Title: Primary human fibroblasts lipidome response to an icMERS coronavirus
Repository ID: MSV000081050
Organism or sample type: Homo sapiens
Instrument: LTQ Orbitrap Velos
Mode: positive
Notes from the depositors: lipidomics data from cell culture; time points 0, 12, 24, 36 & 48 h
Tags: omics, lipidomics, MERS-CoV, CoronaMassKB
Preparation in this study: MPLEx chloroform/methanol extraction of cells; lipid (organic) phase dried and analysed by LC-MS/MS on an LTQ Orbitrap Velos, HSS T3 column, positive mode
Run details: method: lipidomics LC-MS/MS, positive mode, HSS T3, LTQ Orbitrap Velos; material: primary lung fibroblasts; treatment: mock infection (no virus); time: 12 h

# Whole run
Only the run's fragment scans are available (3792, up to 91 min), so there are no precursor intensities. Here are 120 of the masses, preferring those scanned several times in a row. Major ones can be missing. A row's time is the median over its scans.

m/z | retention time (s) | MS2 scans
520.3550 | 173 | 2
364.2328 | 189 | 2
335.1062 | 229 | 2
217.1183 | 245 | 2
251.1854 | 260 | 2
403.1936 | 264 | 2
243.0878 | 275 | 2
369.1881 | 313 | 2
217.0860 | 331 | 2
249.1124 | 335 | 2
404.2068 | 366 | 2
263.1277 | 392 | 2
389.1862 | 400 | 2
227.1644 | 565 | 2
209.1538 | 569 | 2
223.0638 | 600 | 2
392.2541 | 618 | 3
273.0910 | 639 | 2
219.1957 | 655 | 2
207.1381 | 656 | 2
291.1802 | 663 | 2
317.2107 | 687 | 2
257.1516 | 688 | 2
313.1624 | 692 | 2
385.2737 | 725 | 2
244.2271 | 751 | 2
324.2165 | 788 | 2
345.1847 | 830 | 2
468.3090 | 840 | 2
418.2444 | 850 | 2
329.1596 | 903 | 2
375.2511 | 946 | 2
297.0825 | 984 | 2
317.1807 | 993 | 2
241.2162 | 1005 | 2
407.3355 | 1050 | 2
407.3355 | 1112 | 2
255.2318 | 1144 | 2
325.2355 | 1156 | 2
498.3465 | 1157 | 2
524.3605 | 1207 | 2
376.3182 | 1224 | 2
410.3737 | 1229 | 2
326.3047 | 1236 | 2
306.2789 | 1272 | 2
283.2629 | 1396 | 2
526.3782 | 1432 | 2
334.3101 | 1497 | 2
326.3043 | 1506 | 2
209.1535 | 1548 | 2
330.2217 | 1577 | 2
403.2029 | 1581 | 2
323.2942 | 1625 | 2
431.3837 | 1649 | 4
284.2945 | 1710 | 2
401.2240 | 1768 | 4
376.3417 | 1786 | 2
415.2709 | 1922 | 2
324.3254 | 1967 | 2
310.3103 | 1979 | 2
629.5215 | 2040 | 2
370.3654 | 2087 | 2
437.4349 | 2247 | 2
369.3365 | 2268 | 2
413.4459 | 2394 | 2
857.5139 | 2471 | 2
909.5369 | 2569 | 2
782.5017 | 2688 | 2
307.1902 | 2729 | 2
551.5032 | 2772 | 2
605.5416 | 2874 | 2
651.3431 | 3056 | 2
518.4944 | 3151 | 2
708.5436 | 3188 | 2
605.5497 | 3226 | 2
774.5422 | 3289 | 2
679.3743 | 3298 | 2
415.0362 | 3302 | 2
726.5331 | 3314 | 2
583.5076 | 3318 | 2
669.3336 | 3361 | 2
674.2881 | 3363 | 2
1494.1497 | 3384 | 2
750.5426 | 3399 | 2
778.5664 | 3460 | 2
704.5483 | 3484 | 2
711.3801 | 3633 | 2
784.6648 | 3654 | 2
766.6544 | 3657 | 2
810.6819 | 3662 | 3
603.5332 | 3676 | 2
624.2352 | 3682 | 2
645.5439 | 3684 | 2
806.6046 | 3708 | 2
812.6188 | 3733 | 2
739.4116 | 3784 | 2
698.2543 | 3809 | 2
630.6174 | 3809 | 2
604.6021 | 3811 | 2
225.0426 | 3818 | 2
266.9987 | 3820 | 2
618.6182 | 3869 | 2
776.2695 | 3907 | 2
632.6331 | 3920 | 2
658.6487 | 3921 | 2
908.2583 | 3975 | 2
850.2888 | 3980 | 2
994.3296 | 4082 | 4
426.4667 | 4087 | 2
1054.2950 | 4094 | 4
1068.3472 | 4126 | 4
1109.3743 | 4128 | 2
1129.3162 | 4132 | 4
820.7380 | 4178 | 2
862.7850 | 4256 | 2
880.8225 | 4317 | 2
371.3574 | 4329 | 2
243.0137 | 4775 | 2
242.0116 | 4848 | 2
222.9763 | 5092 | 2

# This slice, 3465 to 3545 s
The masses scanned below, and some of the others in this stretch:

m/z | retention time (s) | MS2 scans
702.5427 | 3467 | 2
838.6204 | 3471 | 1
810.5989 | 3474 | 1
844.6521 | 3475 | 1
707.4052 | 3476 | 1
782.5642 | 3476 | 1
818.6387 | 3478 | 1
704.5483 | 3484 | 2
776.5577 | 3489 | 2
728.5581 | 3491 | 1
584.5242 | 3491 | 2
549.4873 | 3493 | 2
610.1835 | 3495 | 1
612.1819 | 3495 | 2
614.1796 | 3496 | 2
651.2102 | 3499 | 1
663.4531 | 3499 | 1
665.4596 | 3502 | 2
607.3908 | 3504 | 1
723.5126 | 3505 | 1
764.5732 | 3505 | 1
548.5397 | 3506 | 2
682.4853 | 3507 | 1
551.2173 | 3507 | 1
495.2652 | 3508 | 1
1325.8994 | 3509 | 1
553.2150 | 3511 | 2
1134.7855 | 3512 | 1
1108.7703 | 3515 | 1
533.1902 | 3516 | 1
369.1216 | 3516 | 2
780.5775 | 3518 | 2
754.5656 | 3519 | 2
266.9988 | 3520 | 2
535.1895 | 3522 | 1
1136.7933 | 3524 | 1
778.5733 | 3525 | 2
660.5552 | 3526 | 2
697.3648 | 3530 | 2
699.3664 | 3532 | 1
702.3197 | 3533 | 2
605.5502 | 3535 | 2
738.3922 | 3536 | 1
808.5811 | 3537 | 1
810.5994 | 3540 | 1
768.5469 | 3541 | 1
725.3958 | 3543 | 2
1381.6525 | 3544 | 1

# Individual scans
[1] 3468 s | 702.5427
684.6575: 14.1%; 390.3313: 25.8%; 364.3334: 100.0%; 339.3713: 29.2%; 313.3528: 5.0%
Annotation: Ion C39H77NO7P+, likely [M+H]+ of C39H76NO7P; structure open. This scan alone may not settle the call.

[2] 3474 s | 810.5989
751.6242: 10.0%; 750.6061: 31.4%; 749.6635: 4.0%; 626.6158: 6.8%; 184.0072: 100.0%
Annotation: Best ion formula, uncertain: C46H85NO8P+.

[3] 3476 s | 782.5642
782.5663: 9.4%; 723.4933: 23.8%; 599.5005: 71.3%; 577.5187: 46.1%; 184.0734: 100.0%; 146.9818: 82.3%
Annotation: The ion is C42H82NNaO8P+. Class: Glycerophospholipids.
Peak formulas, by exact mass: 146.9818 C2H5NaO4P+; 577.5187 C37H69O4+; 723.4933 C39H73NaO8P+ (C3H9N lost); 782.5663 C42H82NNaO8P+ (precursor)

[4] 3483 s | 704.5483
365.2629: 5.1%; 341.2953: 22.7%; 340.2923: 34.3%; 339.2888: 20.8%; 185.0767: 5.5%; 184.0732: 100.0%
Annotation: A weak lead: PE O-34:2, C39H76NO7P, [M+H]+. What was isolated is the M+2 isotope of that ion.

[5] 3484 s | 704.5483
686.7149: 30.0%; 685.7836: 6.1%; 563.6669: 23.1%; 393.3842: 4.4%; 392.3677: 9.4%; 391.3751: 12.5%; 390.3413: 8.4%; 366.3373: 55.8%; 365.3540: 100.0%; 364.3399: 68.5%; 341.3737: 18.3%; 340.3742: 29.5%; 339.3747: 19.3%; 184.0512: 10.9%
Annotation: Best ion formula, uncertain: C39H77NO7P+. What was isolated is the M+2 isotope of that ion.

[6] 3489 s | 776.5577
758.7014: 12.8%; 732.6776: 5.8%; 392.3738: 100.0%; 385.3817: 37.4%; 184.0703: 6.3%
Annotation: The ion is C45H79NO7P+. This scan alone may not settle the call. Much of the strong signal is not assigned to this ion.

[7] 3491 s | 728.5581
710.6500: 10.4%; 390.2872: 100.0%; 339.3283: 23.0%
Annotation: Best ion formula, uncertain: C41H79NO7P+.

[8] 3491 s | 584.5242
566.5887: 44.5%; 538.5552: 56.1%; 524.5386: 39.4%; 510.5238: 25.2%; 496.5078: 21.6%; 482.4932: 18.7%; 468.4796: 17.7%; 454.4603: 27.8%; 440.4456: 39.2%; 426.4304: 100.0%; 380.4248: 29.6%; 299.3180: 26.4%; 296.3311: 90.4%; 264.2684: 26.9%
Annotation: The ion is C35H70NO5+. Class: Glycerolipids.
Peak formulas, by exact mass: 264.2684 C18H34N+; 296.3311 C20H42N+; 380.4248 C26H54N+; 426.4304 C27H56NO2+; 440.4456 C28H58NO2+; 454.4603 C29H60NO2+; 482.4932 C31H64NO2+; 496.5078 C32H66NO2+ (C3H4O3 lost); 510.5238 C33H68NO2+ (C2H2O3 lost)

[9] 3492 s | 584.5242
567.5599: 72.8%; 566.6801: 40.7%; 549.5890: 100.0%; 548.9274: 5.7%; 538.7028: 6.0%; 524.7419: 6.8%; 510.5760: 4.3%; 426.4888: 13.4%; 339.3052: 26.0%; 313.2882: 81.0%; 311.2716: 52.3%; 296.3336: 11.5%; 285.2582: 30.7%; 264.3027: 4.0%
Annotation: Best ion formula, uncertain: C35H70NO5+. Much of the strong signal is not assigned to this ion.

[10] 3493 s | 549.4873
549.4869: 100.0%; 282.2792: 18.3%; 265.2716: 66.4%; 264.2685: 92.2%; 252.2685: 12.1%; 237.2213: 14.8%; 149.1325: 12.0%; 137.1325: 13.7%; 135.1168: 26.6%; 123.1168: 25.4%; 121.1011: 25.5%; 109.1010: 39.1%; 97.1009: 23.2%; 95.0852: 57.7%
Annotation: Best ion formula, uncertain: C35H65O4+. This spectrum alone may not be enough to confirm it.
Peak formulas, by exact mass: 95.0852 C7H11+; 97.1009 C7H13+; 109.1010 C8H13+; 121.1011 C9H13+; 123.1168 C9H15+; 135.1168 C10H15+; 137.1325 C10H17+; 149.1325 C11H17+; 237.2213 C16H29O+; 549.4869 C35H65O4+ (precursor)

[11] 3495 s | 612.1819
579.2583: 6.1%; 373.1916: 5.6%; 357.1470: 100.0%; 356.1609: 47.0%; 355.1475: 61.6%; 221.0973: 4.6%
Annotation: Formula candidates: C29H30N3O12+, score 0.14.

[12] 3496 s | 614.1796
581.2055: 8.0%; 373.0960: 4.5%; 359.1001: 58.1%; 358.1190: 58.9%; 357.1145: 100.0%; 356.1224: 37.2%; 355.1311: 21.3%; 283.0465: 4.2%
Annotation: Formula candidates: C29H32N3O10S+, score 0.12.

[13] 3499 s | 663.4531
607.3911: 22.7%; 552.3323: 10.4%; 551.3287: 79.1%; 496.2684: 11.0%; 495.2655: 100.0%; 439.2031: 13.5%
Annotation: [M+H]+ of C42H63O4P; best candidate, uncertain: Tris(2,4-di-tert-butylphenyl)phosphate, CC(C)(C)c1ccc(OP(=O)(Oc2ccc(C(C)(C)C)cc2C(C)(C)C)Oc2ccc(C(C)(C)C)cc2C(C)(C)C)c(C(C)(C)C)c1. Class: Organic phosphoric acids and derivatives.
Peak formulas, by exact mass: 439.2031 C26H32O4P+; 495.2655 C30H40O4P+; 551.3287 C34H48O4P+; 607.3911 C38H56O4P+ (C4H8 lost)
Structure candidates for C42H63O4P [M+H]+, most likely first: Tris(2,4-di-tert-butylphenyl)phosphate, CC(C)(C)c1ccc(OP(=O)(Oc2ccc(C(C)(C)C)cc2C(C)(C)C)Oc2ccc(C(C)(C)C)cc2C(C)(C)C)c(C(C)(C)C)c1 (64%); not listed (36%)

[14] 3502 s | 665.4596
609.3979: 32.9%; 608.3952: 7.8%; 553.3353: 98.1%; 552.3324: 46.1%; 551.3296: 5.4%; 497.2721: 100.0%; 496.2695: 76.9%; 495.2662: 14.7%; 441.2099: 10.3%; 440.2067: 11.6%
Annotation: Best ion formula, uncertain: C42H64O4P+. What was isolated is the M+2 isotope of that ion.

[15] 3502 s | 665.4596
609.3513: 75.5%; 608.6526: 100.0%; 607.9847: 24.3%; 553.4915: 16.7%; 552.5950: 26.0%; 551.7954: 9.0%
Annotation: Best ion formula, uncertain: C42H64O4P+. What was isolated is the M+2 isotope of that ion.

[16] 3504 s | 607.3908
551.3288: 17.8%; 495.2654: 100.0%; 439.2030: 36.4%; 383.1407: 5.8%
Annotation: Ion C38H56O4P+, likely [M+H]+ of C38H55O4P; structure open. Class: Organic phosphoric acids and derivatives.
Peak formulas, by exact mass: 383.1407 C22H24O4P+; 439.2030 C26H32O4P+; 495.2654 C30H40O4P+; 551.3288 C34H48O4P+ (C4H8 lost)
Structure candidates for C38H55O4P [M+H]+, most likely first: CC(C)(C)c1ccc(OP(=O)(Oc2ccc(C(C)(C)C)cc2C(C)(C)C)Oc2ccc(C(C)(C)C)cc2C(C)(C)C)cc1 (in silico) (16%); (2-tert-butylphenyl) bis(2,4-ditert-butylphenyl) phosphate, CC(C)(C)c1ccc(OP(=O)(Oc2ccccc2C(C)(C)C)Oc2ccc(C(C)(C)C)cc2C(C)(C)C)c(C(C)(C)C)c1 (4%); not listed (80%)

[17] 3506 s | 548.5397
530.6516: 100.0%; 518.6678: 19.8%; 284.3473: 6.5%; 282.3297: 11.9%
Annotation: Likely inorganic or metal-containing ion.

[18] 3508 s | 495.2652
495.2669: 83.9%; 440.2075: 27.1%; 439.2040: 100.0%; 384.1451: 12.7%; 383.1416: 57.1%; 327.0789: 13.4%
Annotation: The ion is C30H40O4P+. Class: Organic phosphoric acids and derivatives.
Peak formulas, by exact mass: 327.0789 C18H16O4P+; 383.1416 C22H24O4P+; 439.2040 C26H32O4P+ (C4H8 lost); 495.2669 C30H40O4P+ (precursor)

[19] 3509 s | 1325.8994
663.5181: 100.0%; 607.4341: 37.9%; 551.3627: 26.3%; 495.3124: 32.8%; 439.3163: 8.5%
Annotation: The ion is C84H127O8P2+. Another ion of the same compound would help confirm this. Much of the strong signal is not assigned to this ion.

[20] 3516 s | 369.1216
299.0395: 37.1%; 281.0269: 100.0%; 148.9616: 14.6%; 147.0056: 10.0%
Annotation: Likely siloxane background ion. This scan alone may not settle the call.

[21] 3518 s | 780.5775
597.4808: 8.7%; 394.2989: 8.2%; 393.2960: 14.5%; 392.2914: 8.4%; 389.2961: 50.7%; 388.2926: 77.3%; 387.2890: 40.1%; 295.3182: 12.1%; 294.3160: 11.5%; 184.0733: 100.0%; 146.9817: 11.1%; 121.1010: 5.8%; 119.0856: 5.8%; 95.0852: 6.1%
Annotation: Small ions: 121.1010 C9H13+, 119.0856 C9H11+, 95.0852 C7H11+.

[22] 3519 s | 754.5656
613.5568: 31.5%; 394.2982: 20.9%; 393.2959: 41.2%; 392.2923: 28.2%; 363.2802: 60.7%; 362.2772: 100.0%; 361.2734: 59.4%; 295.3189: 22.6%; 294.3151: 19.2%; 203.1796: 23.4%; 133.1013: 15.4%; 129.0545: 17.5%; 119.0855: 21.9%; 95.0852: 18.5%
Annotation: Small ions: 133.1013 C10H13+, 129.0545 C6H9O3+, 119.0855 C9H11+, 95.0852 C7H11+.

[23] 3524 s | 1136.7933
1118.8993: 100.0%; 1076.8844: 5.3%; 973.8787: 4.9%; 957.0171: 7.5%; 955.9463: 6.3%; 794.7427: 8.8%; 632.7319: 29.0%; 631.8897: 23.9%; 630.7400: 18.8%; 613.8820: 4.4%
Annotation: Best ion formula, uncertain: C60H112NO18+. What was isolated is the M+2 isotope of that ion.

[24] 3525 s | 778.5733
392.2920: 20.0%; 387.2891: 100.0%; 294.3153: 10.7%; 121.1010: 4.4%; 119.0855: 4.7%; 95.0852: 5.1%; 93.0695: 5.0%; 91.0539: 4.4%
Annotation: The ion is C45H81NO7P+. Class: Glycerophospholipids.
Peak formulas, by exact mass: 91.0539 C7H7+; 93.0695 C7H9+; 95.0852 C7H11+; 119.0855 C9H11+; 121.1010 C9H13+; 294.3153 C20H40N+; 387.2891 C25H39O3+; 392.2920 C20H43NO4P+

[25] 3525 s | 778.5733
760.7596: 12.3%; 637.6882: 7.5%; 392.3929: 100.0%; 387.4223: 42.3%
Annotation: Best ion formula, uncertain: C45H81NO7P+. Much of the strong signal is not assigned to this ion.

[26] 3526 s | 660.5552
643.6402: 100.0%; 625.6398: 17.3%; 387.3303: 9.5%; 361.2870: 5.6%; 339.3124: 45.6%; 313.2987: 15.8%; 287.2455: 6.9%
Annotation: The ion is C41H74NO5+. This scan alone may not settle the call. Much of the strong signal is not assigned to this ion.

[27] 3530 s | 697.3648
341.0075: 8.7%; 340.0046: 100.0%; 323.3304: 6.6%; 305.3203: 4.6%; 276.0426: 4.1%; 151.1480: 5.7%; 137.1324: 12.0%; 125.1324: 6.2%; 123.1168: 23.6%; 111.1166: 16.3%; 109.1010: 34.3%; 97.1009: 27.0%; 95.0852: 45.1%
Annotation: Small ions: 151.1480 C11H19+, 137.1324 C10H17+, 125.1324 C9H17+, 123.1168 C9H15+, 111.1166 C8H15+, 109.1010 C8H13+, 97.1009 C7H13+, 95.0852 C7H11+.

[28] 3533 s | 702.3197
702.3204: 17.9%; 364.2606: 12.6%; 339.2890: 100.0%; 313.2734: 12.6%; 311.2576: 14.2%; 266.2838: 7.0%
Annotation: Formula candidates: C29H52NO18+, score 0.08.

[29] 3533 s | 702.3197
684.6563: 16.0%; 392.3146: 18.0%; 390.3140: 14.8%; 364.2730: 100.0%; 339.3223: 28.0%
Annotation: No confident match or formula.

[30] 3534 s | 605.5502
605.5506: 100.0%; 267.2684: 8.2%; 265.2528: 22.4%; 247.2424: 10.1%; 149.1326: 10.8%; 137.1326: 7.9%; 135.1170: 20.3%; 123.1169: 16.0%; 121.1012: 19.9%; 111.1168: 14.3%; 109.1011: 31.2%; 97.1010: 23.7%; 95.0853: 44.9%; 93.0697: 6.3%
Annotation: Ion C39H73O4+, likely [M+H-H2O]+ of C39H74O5; structure open. Class: Glycerolipids.
Peak formulas, by exact mass: 93.0697 C7H9+; 95.0853 C7H11+; 97.1010 C7H13+; 109.1011 C8H13+; 111.1168 C8H15+; 121.1012 C9H13+; 123.1169 C9H15+; 135.1170 C10H15+; 137.1326 C10H17+; 149.1326 C11H17+; 247.2424 C18H31+; 265.2528 C18H33O+; 267.2684 C18H35O+; 605.5506 C39H73O4+ (precursor)

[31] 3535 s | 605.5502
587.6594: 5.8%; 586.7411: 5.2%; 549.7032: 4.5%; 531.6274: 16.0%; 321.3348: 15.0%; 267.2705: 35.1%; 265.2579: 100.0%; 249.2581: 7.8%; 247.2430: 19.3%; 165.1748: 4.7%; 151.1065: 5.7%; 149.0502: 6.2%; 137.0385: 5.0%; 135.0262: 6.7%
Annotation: Best ion formula, uncertain: C39H73O4+. Much of the strong signal is not assigned to this ion.

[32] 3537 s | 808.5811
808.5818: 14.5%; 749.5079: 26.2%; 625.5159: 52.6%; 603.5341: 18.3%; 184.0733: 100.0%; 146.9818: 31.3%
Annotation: Best ion formula, uncertain: C44H84NNaO8P+. Class: Glycerophospholipids. This scan alone may not settle the call.
Peak formulas, by exact mass: 146.9818 C2H5NaO4P+; 603.5341 C39H71O4+; 749.5079 C41H75NaO8P+ (C3H9N lost); 808.5818 C44H84NNaO8P+ (precursor)

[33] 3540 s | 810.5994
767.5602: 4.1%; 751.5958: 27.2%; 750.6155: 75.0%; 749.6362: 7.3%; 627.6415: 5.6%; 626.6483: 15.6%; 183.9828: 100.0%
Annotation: Best ion formula, uncertain: C46H85NO8P+.

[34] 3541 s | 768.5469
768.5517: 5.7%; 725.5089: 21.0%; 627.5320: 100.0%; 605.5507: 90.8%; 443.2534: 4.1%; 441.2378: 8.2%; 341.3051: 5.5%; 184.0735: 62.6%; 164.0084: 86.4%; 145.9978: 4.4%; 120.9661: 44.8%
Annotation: The ion is C41H80NNaO8P+.
Peak formulas, by exact mass: 145.9978 C2H6NNaO3P+; 164.0084 C2H8NNaO4P+; 341.3051 C21H41O3+; 441.2378 C21H39NaO6P+; 443.2534 C21H41NaO6P+; 605.5507 C39H73O4+; 627.5320 C39H72NaO4+; 725.5089 C39H75NaO8P+ (C2H5N lost); 768.5517 C41H80NNaO8P+ (precursor)

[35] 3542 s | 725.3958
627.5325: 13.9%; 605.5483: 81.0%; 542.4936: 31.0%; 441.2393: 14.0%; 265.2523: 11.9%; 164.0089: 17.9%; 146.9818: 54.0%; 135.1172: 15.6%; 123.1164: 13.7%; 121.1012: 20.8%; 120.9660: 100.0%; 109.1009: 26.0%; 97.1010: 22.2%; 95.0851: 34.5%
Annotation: Small ions: 135.1172 C10H15+, 123.1164 C9H15+, 121.1012 C9H13+, 109.1009 C8H13+, 97.1010 C7H13+, 95.0851 C7H11+.

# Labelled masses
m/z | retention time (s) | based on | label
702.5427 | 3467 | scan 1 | probably C39H76NO7P [M+H]+
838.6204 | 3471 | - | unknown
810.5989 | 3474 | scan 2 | tentatively C46H85NO8P+
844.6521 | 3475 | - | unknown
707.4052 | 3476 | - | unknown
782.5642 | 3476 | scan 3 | C42H82NNaO8P+
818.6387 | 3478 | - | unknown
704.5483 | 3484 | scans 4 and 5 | perhaps an isotope peak of C39H77NO7P+
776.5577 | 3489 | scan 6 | probably C45H79NO7P+ (the spectrum may be mixed)
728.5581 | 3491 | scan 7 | tentatively C41H79NO7P+
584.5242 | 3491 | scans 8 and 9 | C35H70NO5+
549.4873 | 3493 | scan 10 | tentatively C35H65O4+
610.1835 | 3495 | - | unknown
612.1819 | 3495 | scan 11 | unknown
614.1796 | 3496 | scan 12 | unknown
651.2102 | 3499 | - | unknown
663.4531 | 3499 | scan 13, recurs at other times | tentatively Tris(2,4-di-tert-butylphenyl)phosphate, C42H63O4P [M+H]+, usually a lab contaminant (perhaps background, or a peak's tail)
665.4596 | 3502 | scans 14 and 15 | perhaps an isotope peak of C42H64O4P+
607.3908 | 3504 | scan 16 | probably C38H55O4P [M+H]+
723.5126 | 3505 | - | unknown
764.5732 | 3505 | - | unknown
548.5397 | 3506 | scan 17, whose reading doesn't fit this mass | unknown
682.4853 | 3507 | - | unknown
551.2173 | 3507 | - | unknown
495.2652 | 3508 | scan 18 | C30H40O4P+
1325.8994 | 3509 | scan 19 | probably C84H127O8P2+ (the spectrum may be mixed)
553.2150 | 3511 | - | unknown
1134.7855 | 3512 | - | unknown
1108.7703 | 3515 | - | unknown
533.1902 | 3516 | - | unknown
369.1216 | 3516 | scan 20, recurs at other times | probably a siloxane background ion (perhaps background, or a peak's tail)
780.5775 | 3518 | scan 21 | unknown
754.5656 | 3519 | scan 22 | unknown
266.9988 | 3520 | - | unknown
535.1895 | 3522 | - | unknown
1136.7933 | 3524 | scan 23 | perhaps an isotope peak of C60H112NO18+
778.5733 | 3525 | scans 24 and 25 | C45H81NO7P+
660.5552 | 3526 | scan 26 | probably C41H74NO5+ (the spectrum may be mixed)
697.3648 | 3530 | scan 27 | unknown
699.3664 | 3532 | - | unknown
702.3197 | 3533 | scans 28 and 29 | unknown
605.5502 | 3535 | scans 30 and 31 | probably C39H74O5 [M+H-H2O]+
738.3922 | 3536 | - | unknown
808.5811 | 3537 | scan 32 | tentatively C44H84NNaO8P+
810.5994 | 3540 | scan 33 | tentatively C46H85NO8P+
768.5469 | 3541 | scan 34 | C41H80NNaO8P+
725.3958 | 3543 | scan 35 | unknown
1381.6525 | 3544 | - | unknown